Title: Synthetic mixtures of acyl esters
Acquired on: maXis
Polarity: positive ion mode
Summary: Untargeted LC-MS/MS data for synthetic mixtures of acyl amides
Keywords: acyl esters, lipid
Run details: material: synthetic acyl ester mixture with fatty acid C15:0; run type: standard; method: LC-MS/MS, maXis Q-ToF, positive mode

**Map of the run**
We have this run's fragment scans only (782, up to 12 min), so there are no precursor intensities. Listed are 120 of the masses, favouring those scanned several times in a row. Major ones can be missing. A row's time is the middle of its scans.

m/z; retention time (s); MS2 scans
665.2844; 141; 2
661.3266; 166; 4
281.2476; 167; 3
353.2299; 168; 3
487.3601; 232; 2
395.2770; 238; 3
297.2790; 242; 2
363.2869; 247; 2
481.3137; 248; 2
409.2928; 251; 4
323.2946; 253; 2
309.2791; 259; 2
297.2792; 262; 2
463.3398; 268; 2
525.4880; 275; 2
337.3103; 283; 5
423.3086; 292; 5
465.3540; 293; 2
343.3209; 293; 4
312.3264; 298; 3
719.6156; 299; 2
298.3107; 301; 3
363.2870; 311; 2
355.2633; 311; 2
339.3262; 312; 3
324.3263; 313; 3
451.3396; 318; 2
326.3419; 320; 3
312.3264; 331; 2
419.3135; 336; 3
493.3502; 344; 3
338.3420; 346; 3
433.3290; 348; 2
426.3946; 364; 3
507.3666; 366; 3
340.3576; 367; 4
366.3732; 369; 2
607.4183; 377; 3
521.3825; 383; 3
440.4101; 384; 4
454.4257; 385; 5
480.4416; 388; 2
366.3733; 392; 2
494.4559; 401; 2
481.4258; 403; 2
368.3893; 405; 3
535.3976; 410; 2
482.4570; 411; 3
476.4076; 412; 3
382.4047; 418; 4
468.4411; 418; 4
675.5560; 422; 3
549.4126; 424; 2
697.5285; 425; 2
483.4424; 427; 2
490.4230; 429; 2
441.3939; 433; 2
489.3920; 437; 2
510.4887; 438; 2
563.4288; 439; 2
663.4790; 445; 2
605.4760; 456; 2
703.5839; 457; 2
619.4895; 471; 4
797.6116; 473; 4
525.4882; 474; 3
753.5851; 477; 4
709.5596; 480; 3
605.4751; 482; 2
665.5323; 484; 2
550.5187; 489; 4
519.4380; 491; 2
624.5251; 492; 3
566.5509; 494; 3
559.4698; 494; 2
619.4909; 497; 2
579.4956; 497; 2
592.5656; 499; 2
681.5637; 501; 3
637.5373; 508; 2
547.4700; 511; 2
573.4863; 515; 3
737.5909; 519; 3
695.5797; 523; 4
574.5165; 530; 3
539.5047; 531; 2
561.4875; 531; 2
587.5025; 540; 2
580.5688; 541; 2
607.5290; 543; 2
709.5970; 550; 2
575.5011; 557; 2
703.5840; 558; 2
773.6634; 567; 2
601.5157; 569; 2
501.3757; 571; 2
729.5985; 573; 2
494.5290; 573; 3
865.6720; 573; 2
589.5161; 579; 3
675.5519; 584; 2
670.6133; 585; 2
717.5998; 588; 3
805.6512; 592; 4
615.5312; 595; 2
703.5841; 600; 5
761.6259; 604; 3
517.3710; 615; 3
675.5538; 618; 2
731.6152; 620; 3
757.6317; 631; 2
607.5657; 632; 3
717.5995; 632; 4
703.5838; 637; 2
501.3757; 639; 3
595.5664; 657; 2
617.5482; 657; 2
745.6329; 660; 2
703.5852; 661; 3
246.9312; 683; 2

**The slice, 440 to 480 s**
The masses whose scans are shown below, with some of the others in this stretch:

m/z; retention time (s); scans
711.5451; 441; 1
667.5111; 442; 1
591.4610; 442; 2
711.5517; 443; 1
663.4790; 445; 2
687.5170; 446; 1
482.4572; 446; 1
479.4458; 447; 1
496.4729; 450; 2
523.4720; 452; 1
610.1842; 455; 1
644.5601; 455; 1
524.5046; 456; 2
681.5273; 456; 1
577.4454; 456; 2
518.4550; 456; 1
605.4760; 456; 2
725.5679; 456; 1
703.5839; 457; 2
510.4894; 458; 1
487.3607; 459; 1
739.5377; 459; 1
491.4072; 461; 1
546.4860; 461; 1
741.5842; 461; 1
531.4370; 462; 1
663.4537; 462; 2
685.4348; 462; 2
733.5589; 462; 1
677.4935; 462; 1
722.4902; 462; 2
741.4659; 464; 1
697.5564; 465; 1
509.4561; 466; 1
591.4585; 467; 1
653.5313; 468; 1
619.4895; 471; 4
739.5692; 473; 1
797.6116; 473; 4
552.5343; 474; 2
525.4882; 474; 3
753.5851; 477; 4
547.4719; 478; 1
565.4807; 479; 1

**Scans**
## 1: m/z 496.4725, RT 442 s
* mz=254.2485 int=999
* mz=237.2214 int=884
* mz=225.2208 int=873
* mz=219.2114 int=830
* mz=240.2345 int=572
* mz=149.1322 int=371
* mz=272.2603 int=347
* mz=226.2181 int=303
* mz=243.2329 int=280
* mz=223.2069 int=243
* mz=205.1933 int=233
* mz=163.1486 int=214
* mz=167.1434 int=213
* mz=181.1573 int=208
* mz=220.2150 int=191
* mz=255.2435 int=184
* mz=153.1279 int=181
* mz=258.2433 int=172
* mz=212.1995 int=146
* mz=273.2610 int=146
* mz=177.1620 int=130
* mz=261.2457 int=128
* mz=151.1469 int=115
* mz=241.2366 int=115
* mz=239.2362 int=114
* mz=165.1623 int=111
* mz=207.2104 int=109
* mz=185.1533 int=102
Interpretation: The ion is C31H62NO3+. Confidence 0.98.
Peaks: 149.1322 = C11H17+; 153.1279 = C10H17O+; 163.1486 = C12H19+; 167.1434 = C11H19O+; 185.1533 = C11H21O2+; 207.2104 = C15H27+; 219.2114 = C16H27+; 225.2208 = C15H29O+; 237.2214 = C16H29O+; 239.2362 = C16H31O+; 243.2329 = C15H31O2+; 254.2485 = C16H32NO+; 258.2433 = C15H32NO2+; 261.2457 = C18H31N+•

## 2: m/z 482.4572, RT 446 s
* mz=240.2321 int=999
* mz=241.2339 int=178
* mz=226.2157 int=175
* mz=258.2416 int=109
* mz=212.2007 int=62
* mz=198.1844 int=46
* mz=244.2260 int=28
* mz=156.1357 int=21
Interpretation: The ion is C30H60NO3+. Confidence 0.98.
Peaks: 198.1844 = C12H24NO+; 212.2007 = C13H26NO+; 226.2157 = C14H28NO+; 240.2321 = C15H30NO+; 258.2416 = C15H32NO2+

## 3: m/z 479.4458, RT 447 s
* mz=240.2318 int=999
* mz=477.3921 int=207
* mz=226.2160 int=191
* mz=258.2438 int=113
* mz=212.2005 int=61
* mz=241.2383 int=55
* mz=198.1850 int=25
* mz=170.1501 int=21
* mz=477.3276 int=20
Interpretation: The ion is C31H59O3+. Another ion of the same compound would help confirm this. Some main peaks are unassigned, so the spectrum may be mixed.

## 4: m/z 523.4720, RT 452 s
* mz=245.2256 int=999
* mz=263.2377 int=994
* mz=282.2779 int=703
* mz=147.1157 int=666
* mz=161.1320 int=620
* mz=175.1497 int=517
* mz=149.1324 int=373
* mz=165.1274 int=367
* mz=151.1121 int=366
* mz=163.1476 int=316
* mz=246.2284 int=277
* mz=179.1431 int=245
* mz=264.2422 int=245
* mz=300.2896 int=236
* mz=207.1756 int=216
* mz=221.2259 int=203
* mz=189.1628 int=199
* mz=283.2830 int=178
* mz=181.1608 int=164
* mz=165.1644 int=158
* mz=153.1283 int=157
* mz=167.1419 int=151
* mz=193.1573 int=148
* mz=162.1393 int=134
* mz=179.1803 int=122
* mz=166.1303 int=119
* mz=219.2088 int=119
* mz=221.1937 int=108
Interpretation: [M+H]+ of Ricinoleic acid-C15:0 (C33H62O4); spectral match. CCCCCCCCCCCCCCC(=O)OC(CC=CCCCCCCCC(=O)O)CCCCCC Branching and double-bond position are not determined by this spectrum.
Peaks: 149.1324 = C11H17+; 151.1121 = C10H15O+; 161.1320 = C12H17+; 162.1393 = C12H18+•; 163.1476 = C12H19+; 165.1274 = C11H17O+; 165.1644 = C12H21+; 179.1431 = C12H19O+; 179.1803 = C13H23+; 189.1628 = C14H21+; 221.2259 = C16H29+; 245.2256 = C18H29+; 263.2377 = C18H31O+

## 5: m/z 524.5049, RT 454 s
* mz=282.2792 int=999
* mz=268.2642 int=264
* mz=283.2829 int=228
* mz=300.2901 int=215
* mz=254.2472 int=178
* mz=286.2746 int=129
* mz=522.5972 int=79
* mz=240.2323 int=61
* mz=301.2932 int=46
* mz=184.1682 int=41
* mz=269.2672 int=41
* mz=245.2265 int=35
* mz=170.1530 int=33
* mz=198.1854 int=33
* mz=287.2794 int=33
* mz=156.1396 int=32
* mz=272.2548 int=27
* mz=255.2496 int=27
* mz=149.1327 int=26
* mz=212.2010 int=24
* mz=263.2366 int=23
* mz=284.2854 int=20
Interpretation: The ion is C33H66NO3+. Confidence 0.99.
Peaks: 240.2323 = C15H30NO+; 254.2472 = C16H32NO+; 268.2642 = C17H34NO+; 282.2792 = C18H36NO+; 286.2746 = C17H36NO2+; 300.2901 = C18H38NO2+

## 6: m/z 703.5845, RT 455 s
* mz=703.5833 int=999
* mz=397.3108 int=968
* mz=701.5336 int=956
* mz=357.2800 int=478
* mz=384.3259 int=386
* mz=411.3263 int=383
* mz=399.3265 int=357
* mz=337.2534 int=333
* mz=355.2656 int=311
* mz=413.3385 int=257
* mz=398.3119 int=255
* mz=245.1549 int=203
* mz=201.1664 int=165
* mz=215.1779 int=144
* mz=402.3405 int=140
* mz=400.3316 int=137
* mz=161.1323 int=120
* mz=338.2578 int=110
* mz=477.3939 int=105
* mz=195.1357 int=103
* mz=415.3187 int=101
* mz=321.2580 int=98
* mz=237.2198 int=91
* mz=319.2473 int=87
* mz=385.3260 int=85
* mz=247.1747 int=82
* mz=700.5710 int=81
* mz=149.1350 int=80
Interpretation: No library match. Formula: undetermined. By mass alone: 161.1323 C12H17+.

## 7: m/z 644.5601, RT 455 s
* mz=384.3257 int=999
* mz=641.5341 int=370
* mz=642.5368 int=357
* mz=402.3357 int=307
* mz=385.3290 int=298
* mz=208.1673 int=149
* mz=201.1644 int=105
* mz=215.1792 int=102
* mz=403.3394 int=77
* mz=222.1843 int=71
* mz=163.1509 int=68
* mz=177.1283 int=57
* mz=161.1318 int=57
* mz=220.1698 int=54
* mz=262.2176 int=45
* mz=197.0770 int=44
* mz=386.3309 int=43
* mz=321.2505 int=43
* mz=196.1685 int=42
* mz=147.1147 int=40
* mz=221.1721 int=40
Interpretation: Ion formula probably C41H74NO4+. Confidence 0.54.
Peaks: 161.1318 = C12H17+; 196.1685 = C12H22NO+; 201.1644 = C15H21+; 215.1792 = C16H23+; 220.1698 = C14H22NO+; 222.1843 = C14H24NO+; 262.2176 = C17H28NO+; 384.3257 = C26H42NO+; 402.3357 = C26H44NO2+

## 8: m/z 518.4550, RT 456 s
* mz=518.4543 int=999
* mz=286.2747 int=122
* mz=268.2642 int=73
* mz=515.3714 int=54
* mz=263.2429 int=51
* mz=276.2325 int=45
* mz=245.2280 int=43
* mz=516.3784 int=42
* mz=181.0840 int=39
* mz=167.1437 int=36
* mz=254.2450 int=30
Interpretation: C31H61NNaO3+; most likely C31H61NO3 as [M+Na]+. No structure assigned. Another ion of the same compound would help confirm this. Confidence 0.92.
Peaks: 167.1437 = C11H19O+; 181.0840 = C8H14NaO3+; 268.2642 = C17H34NO+; 276.2325 = C18H30NO+; 286.2747 = C17H36NO2+; 518.4543 = precursor

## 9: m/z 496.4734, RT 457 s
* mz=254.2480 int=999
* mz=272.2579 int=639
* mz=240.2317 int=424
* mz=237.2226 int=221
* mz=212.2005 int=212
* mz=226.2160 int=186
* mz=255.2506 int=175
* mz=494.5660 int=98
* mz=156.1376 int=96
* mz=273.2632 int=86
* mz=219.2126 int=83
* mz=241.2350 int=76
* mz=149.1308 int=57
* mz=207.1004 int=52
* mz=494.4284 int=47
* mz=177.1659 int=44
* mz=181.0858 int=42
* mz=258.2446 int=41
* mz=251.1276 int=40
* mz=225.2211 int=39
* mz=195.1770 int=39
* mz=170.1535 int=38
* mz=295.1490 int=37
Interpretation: C31H62NO3+; most likely C31H61NO3 as [M+H]+. No structure assigned. Confidence 0.90. Likely class: Fatty Acyls.
Peaks: 156.1376 = C9H18NO+; 212.2005 = C13H26NO+; 226.2160 = C14H28NO+; 240.2317 = C15H30NO+; 254.2480 = C16H32NO+; 272.2579 = C16H34NO2+

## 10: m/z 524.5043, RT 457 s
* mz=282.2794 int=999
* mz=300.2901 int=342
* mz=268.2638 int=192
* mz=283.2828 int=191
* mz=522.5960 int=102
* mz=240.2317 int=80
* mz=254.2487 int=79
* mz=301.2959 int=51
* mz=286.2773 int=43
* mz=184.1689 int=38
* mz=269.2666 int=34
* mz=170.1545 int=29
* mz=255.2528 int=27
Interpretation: The ion is C33H66NO3+. Confidence 0.99.
Peaks: 240.2317 = C15H30NO+; 254.2487 = C16H32NO+; 268.2638 = C17H34NO+; 282.2794 = C18H36NO+; 300.2901 = C18H38NO2+

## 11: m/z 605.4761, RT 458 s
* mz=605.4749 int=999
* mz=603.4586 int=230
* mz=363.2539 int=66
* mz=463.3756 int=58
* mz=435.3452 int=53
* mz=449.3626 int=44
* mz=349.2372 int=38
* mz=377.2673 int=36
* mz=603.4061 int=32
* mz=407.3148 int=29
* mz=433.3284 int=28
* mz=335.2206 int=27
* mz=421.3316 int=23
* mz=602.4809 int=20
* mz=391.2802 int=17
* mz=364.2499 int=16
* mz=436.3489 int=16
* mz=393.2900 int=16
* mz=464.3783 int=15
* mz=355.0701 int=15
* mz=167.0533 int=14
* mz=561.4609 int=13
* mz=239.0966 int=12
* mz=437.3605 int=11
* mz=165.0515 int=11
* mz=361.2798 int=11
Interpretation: Ion formula probably C37H65O6+. Confidence 0.58.
Peaks: 335.2206 = C20H31O4+; 349.2372 = C21H33O4+; 363.2539 = C22H35O4+; 377.2673 = C23H37O4+; 407.3148 = C25H43O4+ (C12H22O2 lost); 421.3316 = C26H45O4+ (C11H20O2 lost); 435.3452 = C27H47O4+ (C10H18O2 lost); 437.3605 = C27H49O4+ (C10H16O2 lost); 449.3626 = C28H49O4+ (C9H16O2 lost); 463.3756 = C29H51O4+ (C8H14O2 lost); 605.4749 = precursor

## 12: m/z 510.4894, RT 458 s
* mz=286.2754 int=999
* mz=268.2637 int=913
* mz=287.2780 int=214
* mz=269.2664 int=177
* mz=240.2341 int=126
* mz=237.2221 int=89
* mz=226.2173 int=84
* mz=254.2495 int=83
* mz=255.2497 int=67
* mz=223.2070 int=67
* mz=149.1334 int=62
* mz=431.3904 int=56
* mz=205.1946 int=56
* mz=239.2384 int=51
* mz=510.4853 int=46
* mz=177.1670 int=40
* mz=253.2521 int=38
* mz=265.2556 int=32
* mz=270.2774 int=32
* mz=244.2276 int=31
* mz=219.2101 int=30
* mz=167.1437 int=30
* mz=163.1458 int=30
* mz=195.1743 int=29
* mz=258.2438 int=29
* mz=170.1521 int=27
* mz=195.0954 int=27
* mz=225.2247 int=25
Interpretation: The ion is C32H64NO3+. Confidence 1.00.
Peaks: 205.1946 = C15H25+; 226.2173 = C14H28NO+; 237.2221 = C16H29O+; 268.2637 = C17H34NO+; 286.2754 = C17H36NO2+; 510.4853 = precursor

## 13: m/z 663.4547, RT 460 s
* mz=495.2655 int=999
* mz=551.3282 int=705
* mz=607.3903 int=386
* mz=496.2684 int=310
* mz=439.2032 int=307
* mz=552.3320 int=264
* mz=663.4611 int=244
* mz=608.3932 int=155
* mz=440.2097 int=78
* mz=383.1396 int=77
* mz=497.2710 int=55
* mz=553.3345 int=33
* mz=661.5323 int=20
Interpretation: Level 2: Tris(2,4-di-tert-butylphenyl)phosphate | C42H63O4P | [M+H]+ | CC(C)(C)c1ccc(OP(=O)(Oc2ccc(C(C)(C)C)cc2C(C)(C)C)Oc2ccc(C(C)(C)C)cc2C(C)(C)C)c(C(C)(C)C)c1.
Peaks: 383.1396 = C22H24O4P+; 439.2032 = C26H32O4P+; 495.2655 = C30H40O4P+ (C12H24 lost); 551.3282 = C34H48O4P+ (C8H16 lost); 607.3903 = C38H56O4P+ (C4H8 lost); 663.4611 = precursor

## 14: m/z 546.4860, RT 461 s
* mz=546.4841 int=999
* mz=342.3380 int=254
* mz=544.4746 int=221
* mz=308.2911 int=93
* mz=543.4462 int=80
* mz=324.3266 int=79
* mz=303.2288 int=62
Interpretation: The ion is C33H65NNaO3+. Another ion of the same compound would help confirm this. Confidence 0.97.
Peaks: 303.2288 = C18H32NaO2+; 308.2911 = C18H39NNaO+; 324.3266 = C21H42NO+; 342.3380 = C21H44NO2+; 546.4841 = precursor

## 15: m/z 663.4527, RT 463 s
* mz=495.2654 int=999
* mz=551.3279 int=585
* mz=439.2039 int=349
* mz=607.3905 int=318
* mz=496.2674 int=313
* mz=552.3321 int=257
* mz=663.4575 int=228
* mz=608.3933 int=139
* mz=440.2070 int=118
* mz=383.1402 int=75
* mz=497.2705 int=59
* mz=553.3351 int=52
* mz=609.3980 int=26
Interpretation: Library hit: Tris(2,4-di-tert-butylphenyl)phosphate; C42H63O4P; [M+H]+; CC(C)(C)c1ccc(OP(=O)(Oc2ccc(C(C)(C)C)cc2C(C)(C)C)Oc2ccc(C(C)(C)C)cc2C(C)(C)C)c(C(C)(C)C)c1.
Peaks: 383.1402 = C22H24O4P+; 439.2039 = C26H32O4P+; 495.2654 = C30H40O4P+ (C12H24 lost); 551.3279 = C34H48O4P+ (C8H16 lost); 607.3905 = C38H56O4P+ (C4H8 lost); 663.4575 = precursor

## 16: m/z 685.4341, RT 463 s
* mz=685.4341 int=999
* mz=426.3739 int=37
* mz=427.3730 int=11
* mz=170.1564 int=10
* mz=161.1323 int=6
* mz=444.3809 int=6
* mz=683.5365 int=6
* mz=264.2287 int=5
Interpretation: Appears at about the same time as scan 13, and together they fit one molecule, C42H63O4P, as [M+H]+ there and [M+Na]+ here. That would make the ion C42H63NaO4P+.

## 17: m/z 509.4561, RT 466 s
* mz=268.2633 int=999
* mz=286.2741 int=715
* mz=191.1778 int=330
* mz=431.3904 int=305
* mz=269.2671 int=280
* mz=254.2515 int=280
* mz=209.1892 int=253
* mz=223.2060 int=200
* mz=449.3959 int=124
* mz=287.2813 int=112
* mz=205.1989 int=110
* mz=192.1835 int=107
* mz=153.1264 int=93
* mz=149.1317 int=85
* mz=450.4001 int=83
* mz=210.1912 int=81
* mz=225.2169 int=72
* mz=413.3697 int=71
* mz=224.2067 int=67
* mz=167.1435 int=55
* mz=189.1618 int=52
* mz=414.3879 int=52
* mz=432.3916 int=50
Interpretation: Ion formula probably C32H61O4+. Some main peaks are unassigned, so the spectrum may be mixed.

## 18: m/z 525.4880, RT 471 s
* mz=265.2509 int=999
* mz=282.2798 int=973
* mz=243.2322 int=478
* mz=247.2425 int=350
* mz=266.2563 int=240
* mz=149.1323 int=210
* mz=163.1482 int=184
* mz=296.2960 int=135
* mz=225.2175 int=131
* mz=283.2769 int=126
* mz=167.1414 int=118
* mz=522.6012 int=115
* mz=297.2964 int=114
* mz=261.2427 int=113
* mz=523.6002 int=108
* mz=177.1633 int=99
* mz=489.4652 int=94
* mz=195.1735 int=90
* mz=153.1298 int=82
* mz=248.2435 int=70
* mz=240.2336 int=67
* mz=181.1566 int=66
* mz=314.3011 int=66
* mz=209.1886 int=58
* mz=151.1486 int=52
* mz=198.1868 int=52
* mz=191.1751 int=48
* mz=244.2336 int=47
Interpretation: The ion is C33H65O4+.

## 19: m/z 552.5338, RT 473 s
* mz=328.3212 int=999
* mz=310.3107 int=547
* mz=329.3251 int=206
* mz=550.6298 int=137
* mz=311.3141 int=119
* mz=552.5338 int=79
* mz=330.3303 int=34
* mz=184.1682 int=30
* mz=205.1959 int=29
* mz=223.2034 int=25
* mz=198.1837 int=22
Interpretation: Ion formula probably C35H70NO3+. Confidence 0.84.
Peaks: 310.3107 = C20H40NO+; 328.3212 = C20H42NO2+; 552.5338 = precursor

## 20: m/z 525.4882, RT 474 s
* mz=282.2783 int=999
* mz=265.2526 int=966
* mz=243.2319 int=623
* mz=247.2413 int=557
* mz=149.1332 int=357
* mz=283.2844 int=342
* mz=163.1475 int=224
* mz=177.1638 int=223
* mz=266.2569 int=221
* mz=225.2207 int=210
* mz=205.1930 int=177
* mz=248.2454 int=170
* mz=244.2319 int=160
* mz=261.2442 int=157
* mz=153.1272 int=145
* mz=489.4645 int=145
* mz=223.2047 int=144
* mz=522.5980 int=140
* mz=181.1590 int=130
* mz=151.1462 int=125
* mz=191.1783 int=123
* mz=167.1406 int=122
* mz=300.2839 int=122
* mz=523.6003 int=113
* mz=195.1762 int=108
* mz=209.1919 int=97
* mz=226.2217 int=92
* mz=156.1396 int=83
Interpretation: The ion is C33H65O4+. Confidence 1.00.
Peaks: 149.1332 = C11H17+; 153.1272 = C10H17O+; 163.1475 = C12H19+; 177.1638 = C13H21+; 181.1590 = C12H21O+; 223.2047 = C15H27O+; 225.2207 = C15H29O+; 243.2319 = C15H31O2+; 247.2413 = C18H31+; 265.2526 = C18H33O+; 489.4645 = C33H61O2+ (2 H2O lost)

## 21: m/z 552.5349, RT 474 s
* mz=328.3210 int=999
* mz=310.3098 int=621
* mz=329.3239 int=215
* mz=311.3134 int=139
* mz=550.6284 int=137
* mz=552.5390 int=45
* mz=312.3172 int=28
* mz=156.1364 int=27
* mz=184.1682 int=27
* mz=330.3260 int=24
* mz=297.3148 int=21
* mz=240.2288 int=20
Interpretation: Ion formula probably C35H70NO3+. Confidence 0.84.
Peaks: 310.3098 = C20H40NO+; 328.3210 = C20H42NO2+; 552.5390 = precursor

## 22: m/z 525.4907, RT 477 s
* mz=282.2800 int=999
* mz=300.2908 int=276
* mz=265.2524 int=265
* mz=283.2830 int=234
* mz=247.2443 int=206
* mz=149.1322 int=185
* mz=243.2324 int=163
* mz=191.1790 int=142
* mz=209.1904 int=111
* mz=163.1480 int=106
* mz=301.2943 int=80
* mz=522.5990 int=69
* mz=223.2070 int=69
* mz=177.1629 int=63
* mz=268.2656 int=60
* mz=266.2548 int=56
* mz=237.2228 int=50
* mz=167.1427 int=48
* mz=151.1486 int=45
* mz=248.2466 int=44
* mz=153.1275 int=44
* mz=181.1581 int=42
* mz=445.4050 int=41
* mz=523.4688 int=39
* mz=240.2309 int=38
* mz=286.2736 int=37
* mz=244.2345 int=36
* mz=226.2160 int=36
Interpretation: The ion is C33H65O4+. Some main peaks are unassigned, so the spectrum may be mixed.

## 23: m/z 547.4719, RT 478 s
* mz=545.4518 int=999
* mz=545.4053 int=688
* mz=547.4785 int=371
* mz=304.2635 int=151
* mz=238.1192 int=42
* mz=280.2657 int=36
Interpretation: The ion is C33H64NaO4+. Another ion of the same compound would help confirm this.

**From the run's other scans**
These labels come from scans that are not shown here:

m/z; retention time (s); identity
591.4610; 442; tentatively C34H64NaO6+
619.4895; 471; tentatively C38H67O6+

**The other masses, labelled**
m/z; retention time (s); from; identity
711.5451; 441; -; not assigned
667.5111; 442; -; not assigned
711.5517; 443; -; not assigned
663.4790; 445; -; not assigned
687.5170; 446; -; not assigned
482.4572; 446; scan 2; C30H60NO3+
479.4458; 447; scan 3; probably C31H59O3+ (the spectrum may be mixed)
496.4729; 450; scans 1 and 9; probably C31H61NO3 [M+H]+
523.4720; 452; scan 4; putatively Ricinoleic acid-C15:0 or an isomer, C33H62O4 [M+H]+
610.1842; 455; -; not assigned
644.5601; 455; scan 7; tentatively C41H74NO4+
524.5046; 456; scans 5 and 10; C33H66NO3+
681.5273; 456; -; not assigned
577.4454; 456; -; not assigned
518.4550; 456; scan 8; probably C31H61NO3 [M+Na]+
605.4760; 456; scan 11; tentatively C37H65O6+
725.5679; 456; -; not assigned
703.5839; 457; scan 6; not assigned
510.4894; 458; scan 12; C32H64NO3+
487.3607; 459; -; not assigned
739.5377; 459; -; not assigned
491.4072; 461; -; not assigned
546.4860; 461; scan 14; probably C33H65NNaO3+
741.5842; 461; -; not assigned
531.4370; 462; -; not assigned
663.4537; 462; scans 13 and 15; putatively Tris(2,4-di-tert-butylphenyl)phosphate, C42H63O4P [M+H]+, usually a lab contaminant
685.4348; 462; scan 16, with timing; probably [M+Na]+ of the molecule that gives 663.4537 (putatively Tris(2,4-di-tert-butylphenyl)phosphate), usually a lab contaminant
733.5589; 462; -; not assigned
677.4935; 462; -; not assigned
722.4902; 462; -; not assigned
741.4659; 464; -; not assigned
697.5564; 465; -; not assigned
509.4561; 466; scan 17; tentatively C32H61O4+ (the spectrum may be mixed)
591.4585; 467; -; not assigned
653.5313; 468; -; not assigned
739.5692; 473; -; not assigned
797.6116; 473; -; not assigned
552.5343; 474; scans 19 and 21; tentatively C35H70NO3+
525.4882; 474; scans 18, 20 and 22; probably C33H65O4+
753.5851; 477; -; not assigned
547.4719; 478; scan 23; probably C33H64NaO4+
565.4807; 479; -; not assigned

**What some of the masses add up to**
- At 462 s, 2 masses probably come from one molecule, putatively Tris(2,4-di-tert-butylphenyl)phosphate (C42H63O4P), usually a lab contaminant: 663.4537 [M+H]+ and 685.4348 [M+Na]+.